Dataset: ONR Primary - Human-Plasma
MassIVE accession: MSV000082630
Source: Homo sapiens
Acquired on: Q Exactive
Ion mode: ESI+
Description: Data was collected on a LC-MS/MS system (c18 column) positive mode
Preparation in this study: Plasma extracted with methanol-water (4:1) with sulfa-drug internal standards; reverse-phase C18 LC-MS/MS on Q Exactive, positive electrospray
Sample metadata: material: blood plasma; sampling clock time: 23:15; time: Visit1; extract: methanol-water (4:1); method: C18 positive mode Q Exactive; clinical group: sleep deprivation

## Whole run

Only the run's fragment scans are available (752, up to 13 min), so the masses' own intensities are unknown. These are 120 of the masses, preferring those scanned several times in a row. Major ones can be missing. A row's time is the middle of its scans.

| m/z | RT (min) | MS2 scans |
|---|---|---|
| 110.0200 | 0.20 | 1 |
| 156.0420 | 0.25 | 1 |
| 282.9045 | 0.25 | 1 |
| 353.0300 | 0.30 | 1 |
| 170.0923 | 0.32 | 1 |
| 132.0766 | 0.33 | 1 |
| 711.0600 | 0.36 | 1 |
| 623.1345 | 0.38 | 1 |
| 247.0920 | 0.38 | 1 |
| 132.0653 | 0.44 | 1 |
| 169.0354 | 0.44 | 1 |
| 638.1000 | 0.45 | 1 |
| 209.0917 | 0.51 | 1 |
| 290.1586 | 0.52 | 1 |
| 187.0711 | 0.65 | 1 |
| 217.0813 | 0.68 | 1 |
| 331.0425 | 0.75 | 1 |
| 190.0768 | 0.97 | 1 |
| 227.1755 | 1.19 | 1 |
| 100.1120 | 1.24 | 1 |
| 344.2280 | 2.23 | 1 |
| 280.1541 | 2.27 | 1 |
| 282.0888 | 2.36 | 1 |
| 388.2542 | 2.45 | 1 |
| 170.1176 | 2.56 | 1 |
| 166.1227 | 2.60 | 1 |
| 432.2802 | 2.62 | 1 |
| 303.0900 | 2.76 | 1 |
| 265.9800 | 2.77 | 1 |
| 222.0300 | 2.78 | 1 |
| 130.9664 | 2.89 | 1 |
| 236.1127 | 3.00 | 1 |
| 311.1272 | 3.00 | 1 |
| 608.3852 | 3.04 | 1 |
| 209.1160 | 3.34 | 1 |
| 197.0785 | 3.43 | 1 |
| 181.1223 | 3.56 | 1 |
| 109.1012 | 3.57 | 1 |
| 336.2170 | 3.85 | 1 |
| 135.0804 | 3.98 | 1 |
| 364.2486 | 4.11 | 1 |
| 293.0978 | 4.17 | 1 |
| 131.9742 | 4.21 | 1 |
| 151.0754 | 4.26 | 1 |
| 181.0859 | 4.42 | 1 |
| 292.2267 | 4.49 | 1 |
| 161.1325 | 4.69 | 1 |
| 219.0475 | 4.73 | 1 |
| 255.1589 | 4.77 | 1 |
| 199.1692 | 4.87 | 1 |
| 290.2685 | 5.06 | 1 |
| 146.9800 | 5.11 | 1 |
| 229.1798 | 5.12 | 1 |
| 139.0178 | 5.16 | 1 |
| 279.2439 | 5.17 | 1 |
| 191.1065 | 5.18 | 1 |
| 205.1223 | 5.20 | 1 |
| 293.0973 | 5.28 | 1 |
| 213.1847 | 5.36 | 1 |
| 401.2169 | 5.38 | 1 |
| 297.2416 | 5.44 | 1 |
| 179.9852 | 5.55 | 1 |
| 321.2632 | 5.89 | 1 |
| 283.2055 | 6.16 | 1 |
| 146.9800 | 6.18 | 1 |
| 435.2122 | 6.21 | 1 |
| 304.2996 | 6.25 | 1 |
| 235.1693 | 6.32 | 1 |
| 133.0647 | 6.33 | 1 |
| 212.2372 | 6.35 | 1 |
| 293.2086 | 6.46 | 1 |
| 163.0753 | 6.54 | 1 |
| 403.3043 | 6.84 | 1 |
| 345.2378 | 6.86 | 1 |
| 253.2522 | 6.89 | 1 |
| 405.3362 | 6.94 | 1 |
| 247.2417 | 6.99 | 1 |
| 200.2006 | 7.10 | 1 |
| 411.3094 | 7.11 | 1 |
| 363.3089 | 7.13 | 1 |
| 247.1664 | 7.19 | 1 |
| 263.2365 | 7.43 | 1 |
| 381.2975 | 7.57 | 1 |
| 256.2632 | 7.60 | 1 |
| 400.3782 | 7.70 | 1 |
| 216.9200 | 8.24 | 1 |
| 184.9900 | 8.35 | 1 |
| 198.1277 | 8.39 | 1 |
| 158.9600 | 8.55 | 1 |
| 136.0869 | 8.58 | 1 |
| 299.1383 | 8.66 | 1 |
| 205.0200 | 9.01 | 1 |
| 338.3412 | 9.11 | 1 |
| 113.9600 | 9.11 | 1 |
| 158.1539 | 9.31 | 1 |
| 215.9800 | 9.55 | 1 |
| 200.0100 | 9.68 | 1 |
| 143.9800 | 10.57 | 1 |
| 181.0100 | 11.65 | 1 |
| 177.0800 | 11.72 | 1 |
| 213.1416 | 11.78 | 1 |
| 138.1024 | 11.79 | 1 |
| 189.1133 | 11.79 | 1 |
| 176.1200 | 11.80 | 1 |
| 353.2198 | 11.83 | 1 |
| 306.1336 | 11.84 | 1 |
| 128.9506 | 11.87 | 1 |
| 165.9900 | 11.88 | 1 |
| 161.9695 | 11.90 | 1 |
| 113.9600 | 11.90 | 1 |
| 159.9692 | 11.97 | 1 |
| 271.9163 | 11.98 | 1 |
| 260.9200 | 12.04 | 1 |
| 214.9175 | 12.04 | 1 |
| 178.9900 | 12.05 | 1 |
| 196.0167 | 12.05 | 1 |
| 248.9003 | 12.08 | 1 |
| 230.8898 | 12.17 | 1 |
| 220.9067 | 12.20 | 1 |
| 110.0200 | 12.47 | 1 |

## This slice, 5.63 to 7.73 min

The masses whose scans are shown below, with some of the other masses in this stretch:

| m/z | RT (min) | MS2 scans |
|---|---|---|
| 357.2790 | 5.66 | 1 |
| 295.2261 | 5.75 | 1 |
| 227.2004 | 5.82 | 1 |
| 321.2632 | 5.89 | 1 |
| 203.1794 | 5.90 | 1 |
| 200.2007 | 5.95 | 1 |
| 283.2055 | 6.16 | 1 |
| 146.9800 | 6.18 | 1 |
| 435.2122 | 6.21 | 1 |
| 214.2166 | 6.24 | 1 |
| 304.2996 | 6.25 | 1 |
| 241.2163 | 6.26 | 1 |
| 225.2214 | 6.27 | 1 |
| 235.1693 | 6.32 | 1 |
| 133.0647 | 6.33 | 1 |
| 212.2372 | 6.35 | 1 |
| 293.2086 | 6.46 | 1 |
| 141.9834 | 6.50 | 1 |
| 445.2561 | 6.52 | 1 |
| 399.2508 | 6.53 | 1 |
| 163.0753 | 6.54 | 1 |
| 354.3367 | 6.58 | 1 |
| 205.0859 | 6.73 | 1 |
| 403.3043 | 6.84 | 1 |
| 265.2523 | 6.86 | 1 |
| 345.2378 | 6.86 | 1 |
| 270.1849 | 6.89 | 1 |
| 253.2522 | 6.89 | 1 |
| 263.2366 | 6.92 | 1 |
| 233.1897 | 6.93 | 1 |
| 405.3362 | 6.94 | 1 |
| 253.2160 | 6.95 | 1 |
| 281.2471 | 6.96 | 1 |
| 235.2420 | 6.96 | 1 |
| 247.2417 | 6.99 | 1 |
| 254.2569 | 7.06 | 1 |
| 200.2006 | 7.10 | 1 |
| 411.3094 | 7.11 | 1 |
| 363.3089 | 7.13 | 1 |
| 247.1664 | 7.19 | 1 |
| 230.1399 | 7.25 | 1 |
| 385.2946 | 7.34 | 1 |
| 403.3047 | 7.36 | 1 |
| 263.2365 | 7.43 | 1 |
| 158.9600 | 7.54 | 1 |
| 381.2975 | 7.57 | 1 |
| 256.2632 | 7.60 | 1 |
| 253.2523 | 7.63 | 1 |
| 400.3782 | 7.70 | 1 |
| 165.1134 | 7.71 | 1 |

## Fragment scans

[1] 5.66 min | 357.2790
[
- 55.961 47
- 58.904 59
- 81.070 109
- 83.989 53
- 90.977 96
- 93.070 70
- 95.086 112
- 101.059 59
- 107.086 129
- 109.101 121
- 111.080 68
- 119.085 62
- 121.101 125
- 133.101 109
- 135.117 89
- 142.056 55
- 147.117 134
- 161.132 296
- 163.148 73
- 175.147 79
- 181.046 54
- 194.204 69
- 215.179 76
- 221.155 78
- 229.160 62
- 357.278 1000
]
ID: Fragment formulas: 161.132 C12H17+, 147.117 C11H15+, 121.101 C9H13+, 107.086 C8H11+. The ion is C24H37O2+. Class: Steroids and steroid derivatives.

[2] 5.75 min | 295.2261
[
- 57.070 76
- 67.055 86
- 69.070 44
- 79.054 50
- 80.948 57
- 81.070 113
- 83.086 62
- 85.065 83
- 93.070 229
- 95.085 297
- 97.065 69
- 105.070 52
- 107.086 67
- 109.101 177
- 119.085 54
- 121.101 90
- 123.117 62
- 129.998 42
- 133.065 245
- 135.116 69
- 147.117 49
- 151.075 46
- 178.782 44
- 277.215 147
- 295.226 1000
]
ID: Fragment formulas: 133.065 C9H9O+, 121.101 C9H13+, 109.101 C8H13+, 95.085 C7H11+, 93.070 C7H9+, 81.070 C6H9+. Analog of FA 18:3 methyl ester; mass difference +1.9793, +O -CH2. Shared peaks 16, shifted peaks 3. So [M+H]+ of C18H30O3. The scaffold is a hypothesis.

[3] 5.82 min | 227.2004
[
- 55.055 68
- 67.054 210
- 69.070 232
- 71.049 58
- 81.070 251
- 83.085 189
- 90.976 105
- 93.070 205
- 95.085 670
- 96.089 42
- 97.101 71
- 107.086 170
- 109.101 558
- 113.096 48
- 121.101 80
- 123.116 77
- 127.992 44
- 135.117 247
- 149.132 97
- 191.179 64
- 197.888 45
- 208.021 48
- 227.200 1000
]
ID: C14H27O2+; most likely C14H26O2 as [M+H]+. No structure assigned.
Candidates for C14H26O2 [M+H]+, with the chance of each: oxacyclopentadecan-8-one, O=C1CCCCCCCOCCCCCC1 (0.06) | 14-hydroxytetradec-9-en-2-one, CC(=O)CCCCCCC=CCCCCO (0.05) | tetradeca-5,9-diene-1,14-diol, OCCCCC=CCCC=CCCCCO (0.04) | none of these (0.85)

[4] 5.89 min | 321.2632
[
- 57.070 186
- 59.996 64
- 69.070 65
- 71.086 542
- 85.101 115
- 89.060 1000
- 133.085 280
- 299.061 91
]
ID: Assigned ions: 71.086 C5H11+, 57.070 C4H9+. C17H37O5+; most likely C17H36O5 as [M+H]+. No structure assigned.

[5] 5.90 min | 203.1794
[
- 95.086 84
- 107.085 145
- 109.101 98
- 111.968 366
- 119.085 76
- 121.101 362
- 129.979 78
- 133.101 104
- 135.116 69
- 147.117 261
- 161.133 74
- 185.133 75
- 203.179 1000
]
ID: Losses from the precursor: C3H6 to 161.133, C4H8 to 147.117, C5H8 to 135.116. Peaks explained: 147.117 C11H15+, 133.101 C10H13+, 121.101 C9H13+, 107.085 C8H11+. The ion is C15H23+.

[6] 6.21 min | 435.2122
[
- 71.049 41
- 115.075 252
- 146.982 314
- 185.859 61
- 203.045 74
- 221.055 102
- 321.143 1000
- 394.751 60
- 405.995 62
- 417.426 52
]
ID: Assigned product ions: 321.143 C12H27NaO6P+, 221.055 C6H15NaO5P+, 203.045 C6H13NaO4P+, 146.982 C2H5NaO4P+, 115.075 C6H11O2+, 71.049 C4H7O+. C18H37NaO8P+; most likely C18H37O8P as [M+Na]+. No structure assigned. Class: Organic phosphoric acids and derivatives.
Candidates for C18H37O8P [M+Na]+, with the chance of each: bis(2-butoxyethyl) 2-(4-oxobutoxy)ethyl phosphate, CCCCOCCOP(=O)(OCCOCCCC)OCCOCCCC=O (0.11) | CCCCOCCOP(=O)(OCCOCCCC)OCCOC(=O)CCC (in silico) (0.08) | CCCCOCCOP(=O)(OCCOCCCC)OCCOC(=O)C(C)C (in silico) (0.03) | none of these (0.78)

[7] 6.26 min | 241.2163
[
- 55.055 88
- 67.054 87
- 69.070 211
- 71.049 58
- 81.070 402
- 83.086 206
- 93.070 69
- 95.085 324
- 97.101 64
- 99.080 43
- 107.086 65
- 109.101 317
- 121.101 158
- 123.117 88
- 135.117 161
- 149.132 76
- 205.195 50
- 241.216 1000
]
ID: Assigned product ions: 109.101 C8H13+, 95.085 C7H11+, 81.070 C6H9+. The ion is C15H29O2+.

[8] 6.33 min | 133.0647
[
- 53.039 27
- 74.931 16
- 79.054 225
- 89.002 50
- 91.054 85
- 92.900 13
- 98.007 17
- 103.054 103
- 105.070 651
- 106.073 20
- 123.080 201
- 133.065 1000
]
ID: Fragment formulas: 105.070 C8H9+, 103.054 C8H7+, 91.054 C7H7+, 79.054 C6H7+. The ion is C9H9O+. Class: Benzene and substituted derivatives.

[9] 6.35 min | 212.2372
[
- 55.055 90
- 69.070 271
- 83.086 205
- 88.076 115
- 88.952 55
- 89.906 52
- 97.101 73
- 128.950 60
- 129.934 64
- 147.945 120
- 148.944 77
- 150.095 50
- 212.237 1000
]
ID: Assigned product ions: 97.101 C7H13+, 83.086 C6H11+, 69.070 C5H9+, 55.055 C4H7+. The ion is C14H30N+.

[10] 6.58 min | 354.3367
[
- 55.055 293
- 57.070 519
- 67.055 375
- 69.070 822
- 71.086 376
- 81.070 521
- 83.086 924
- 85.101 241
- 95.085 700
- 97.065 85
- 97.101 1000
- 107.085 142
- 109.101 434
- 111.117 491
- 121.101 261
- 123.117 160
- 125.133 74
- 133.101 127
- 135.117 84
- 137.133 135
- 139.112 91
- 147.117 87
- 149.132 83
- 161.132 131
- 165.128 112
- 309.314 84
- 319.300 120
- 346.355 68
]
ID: Assigned product ions: 97.101 C7H13+, 95.085 C7H11+, 83.086 C6H11+, 81.070 C6H9+, 69.070 C5H9+, 57.070 C4H9+. The ion is C22H44NO2+.

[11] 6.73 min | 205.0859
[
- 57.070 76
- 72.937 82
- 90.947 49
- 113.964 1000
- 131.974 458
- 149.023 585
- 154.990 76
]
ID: Losses from the precursor: C4H8 to 149.023. Fragment formulas: 149.023 C8H5O3+, 57.070 C4H9+. The ion is C12H13O3+. Some main peaks are unassigned, so the spectrum may be mixed.

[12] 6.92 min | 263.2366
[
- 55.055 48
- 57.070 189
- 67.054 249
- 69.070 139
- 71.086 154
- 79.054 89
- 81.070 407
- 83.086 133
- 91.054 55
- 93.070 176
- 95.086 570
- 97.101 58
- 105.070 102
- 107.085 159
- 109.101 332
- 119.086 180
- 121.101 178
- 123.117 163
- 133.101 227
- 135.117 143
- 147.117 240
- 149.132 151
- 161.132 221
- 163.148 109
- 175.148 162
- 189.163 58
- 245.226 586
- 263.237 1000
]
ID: Assigned product ions: 245.226 C18H29+, 109.101 C8H13+, 95.086 C7H11+, 81.070 C6H9+. The ion is C18H31O+.

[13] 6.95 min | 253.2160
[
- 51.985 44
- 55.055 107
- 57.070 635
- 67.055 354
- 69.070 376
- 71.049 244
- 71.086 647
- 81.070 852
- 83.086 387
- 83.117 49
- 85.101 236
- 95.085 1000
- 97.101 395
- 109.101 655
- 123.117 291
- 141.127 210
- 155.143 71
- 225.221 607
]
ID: Fragments: 109.101 C8H13+, 95.085 C7H11+, 81.070 C6H9+. The ion is C16H29O2+. Class: Fatty Acyls.

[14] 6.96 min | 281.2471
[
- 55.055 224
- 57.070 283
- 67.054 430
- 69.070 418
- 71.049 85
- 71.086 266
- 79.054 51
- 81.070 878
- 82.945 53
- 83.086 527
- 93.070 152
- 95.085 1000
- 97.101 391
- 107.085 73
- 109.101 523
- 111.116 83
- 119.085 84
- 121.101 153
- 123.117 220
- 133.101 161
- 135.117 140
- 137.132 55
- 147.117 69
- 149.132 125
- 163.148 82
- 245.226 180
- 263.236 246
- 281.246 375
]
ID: Fragment formulas: 95.085 C7H11+, 83.086 C6H11+, 81.070 C6H9+. The ion is C18H33O2+.

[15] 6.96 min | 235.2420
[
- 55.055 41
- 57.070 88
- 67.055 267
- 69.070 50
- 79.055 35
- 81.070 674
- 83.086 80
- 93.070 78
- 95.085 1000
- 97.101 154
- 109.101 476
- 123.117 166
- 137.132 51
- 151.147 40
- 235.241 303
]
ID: The ion is C17H31+.
Candidates, with the chance of each: heptadeca-8,10-dien-7-ol, CCCCCCC=CC=CC(O)CCCCCC as [M+H-H2O]+ (0.14) | heptadeca-9,11-dien-8-ol, CCCCCC=CC=CC(O)CCCCCCC as [M+H-H2O]+ (0.14) | heptadeca-7,9-dien-6-ol, CCCCCCCC=CC=CC(O)CCCCC as [M+H-H2O]+ (0.13) | 3Z,6Z,9Z-Heptadecatriene, CCC=CCC=CCC=CCCCCCCC as [M+H]+ (0.08) | none of these (0.51)

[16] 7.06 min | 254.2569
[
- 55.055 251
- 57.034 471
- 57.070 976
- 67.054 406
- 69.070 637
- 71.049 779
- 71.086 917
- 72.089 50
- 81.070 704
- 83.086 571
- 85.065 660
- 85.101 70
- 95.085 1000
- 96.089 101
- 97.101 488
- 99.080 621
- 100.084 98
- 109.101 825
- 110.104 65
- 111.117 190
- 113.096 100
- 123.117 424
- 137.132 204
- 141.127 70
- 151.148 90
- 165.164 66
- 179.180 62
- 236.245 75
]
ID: By mass alone: 151.148 C11H19+, 111.117 C8H15+. No confident formula. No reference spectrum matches.

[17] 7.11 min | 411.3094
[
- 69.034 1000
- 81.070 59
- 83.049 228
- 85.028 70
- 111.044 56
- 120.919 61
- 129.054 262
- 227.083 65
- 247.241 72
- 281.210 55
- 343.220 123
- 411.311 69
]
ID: Assigned product ions: 247.241 C18H31+, 129.054 C6H9O3+, 85.028 C4H5O2+, 83.049 C5H7O+, 81.070 C6H9+, 69.034 C4H5O+. Tentative composition C24H43O5+.
Candidates, with the chance of each: CCCCCCCCC=CCCCCCCCC(=O)OC1COC2C(O)COC12 as [M+H]+ (0.42) | Sorbitan monooleate, CCCCCCCCC=CCCCCCCCC(=O)OCC(O)C1OCC(O)C1O as [M+H-H2O]+ (0.12) | none of these (0.46)

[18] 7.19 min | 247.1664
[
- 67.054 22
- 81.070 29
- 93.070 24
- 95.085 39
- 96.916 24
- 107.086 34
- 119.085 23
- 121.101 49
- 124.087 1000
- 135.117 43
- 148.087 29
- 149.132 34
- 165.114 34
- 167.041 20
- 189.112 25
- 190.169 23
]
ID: The ion is C12H19N6+.

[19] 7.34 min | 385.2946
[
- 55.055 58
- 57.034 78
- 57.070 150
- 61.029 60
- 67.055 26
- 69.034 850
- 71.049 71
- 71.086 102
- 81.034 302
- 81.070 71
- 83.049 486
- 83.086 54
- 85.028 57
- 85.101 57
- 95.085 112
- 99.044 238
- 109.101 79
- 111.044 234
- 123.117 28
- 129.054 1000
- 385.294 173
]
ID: Assigned product ions: 129.054 C6H9O3+, 69.034 C4H5O+. The ion is C22H41O5+. Class: Fatty Acyls.

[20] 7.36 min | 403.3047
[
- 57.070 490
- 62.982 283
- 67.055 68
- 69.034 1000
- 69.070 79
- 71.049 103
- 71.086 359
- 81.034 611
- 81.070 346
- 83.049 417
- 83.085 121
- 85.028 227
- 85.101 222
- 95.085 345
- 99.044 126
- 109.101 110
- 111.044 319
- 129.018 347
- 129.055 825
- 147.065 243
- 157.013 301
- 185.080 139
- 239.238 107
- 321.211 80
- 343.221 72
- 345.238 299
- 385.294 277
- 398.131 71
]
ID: Losses from the precursor: H2O to 385.294. Peaks explained: 129.055 C6H9O3+, 81.034 C5H5O+, 69.034 C4H5O+. Tentatively Span 40, CCCCCCCCCCCCCCCC(=O)OCC(O)C1OCC(O)C1O or a related isomer (C22H42O6, [M+H]+). Class: Fatty Acyls.

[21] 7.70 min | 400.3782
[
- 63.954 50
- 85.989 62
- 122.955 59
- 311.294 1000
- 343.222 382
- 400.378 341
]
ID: The ion is C24H50NO3+.

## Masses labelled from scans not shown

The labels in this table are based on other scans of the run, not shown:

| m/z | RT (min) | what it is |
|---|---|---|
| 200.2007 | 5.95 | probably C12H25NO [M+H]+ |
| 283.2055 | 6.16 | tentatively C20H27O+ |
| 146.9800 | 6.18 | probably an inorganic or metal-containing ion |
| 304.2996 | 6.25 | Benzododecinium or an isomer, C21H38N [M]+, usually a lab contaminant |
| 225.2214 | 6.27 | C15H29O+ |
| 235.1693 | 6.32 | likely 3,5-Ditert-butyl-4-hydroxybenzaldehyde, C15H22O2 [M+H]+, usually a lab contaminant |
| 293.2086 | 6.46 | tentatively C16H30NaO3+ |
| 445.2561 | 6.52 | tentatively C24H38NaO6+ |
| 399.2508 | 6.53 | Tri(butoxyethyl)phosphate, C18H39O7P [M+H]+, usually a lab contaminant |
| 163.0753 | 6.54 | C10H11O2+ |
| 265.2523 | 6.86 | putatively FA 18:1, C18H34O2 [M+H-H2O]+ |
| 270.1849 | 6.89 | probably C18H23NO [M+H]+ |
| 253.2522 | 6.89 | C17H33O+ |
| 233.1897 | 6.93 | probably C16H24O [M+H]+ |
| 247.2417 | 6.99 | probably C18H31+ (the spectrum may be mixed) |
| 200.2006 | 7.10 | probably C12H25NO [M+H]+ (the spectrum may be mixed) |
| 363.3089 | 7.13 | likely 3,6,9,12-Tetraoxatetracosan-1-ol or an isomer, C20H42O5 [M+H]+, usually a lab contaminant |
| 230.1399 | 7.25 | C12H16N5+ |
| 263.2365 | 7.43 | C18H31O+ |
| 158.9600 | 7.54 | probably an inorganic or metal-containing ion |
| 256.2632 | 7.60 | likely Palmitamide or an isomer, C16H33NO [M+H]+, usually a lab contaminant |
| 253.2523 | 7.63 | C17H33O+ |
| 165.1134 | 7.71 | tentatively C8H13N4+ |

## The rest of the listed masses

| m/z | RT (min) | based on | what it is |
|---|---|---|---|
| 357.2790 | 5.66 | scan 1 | C24H37O2+ |
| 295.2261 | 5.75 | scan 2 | probably C18H30O3 [M+H]+ |
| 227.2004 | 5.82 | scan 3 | probably C14H26O2 [M+H]+ |
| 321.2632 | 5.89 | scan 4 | probably C17H36O5 [M+H]+ |
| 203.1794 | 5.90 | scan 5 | C15H23+ |
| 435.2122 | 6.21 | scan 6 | probably C18H37O8P [M+Na]+ |
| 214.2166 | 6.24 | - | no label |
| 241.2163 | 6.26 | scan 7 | C15H29O2+ |
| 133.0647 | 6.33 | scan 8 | C9H9O+ |
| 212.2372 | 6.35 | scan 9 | C14H30N+ |
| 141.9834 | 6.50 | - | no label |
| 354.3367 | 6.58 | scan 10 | C22H44NO2+ |
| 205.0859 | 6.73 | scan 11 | probably C12H13O3+ (the spectrum may be mixed) |
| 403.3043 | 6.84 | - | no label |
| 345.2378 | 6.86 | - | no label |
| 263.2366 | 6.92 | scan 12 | C18H31O+ |
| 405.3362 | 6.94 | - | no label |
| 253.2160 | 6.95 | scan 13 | C16H29O2+ |
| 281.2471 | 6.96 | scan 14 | C18H33O2+ |
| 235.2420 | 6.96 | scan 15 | C17H31+ |
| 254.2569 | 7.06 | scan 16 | no label |
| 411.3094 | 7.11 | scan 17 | tentatively C24H43O5+ |
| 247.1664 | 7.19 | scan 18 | C12H19N6+ |
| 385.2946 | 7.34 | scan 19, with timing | probably [M+H-H2O]+ of the molecule that gives 403.3047 (tentatively Span 40 or an isomer), usually a lab contaminant |
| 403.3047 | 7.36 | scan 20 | tentatively Span 40 or an isomer, C22H42O6 [M+H]+, usually a lab contaminant |
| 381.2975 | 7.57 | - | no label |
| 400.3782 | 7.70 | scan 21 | C24H50NO3+ |

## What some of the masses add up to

- At 7.36 min, 2 masses probably come from one molecule, tentatively Span 40 or an isomer (C22H42O6), usually a lab contaminant: 403.3047 [M+H]+ and 385.2946 [M+H-H2O]+.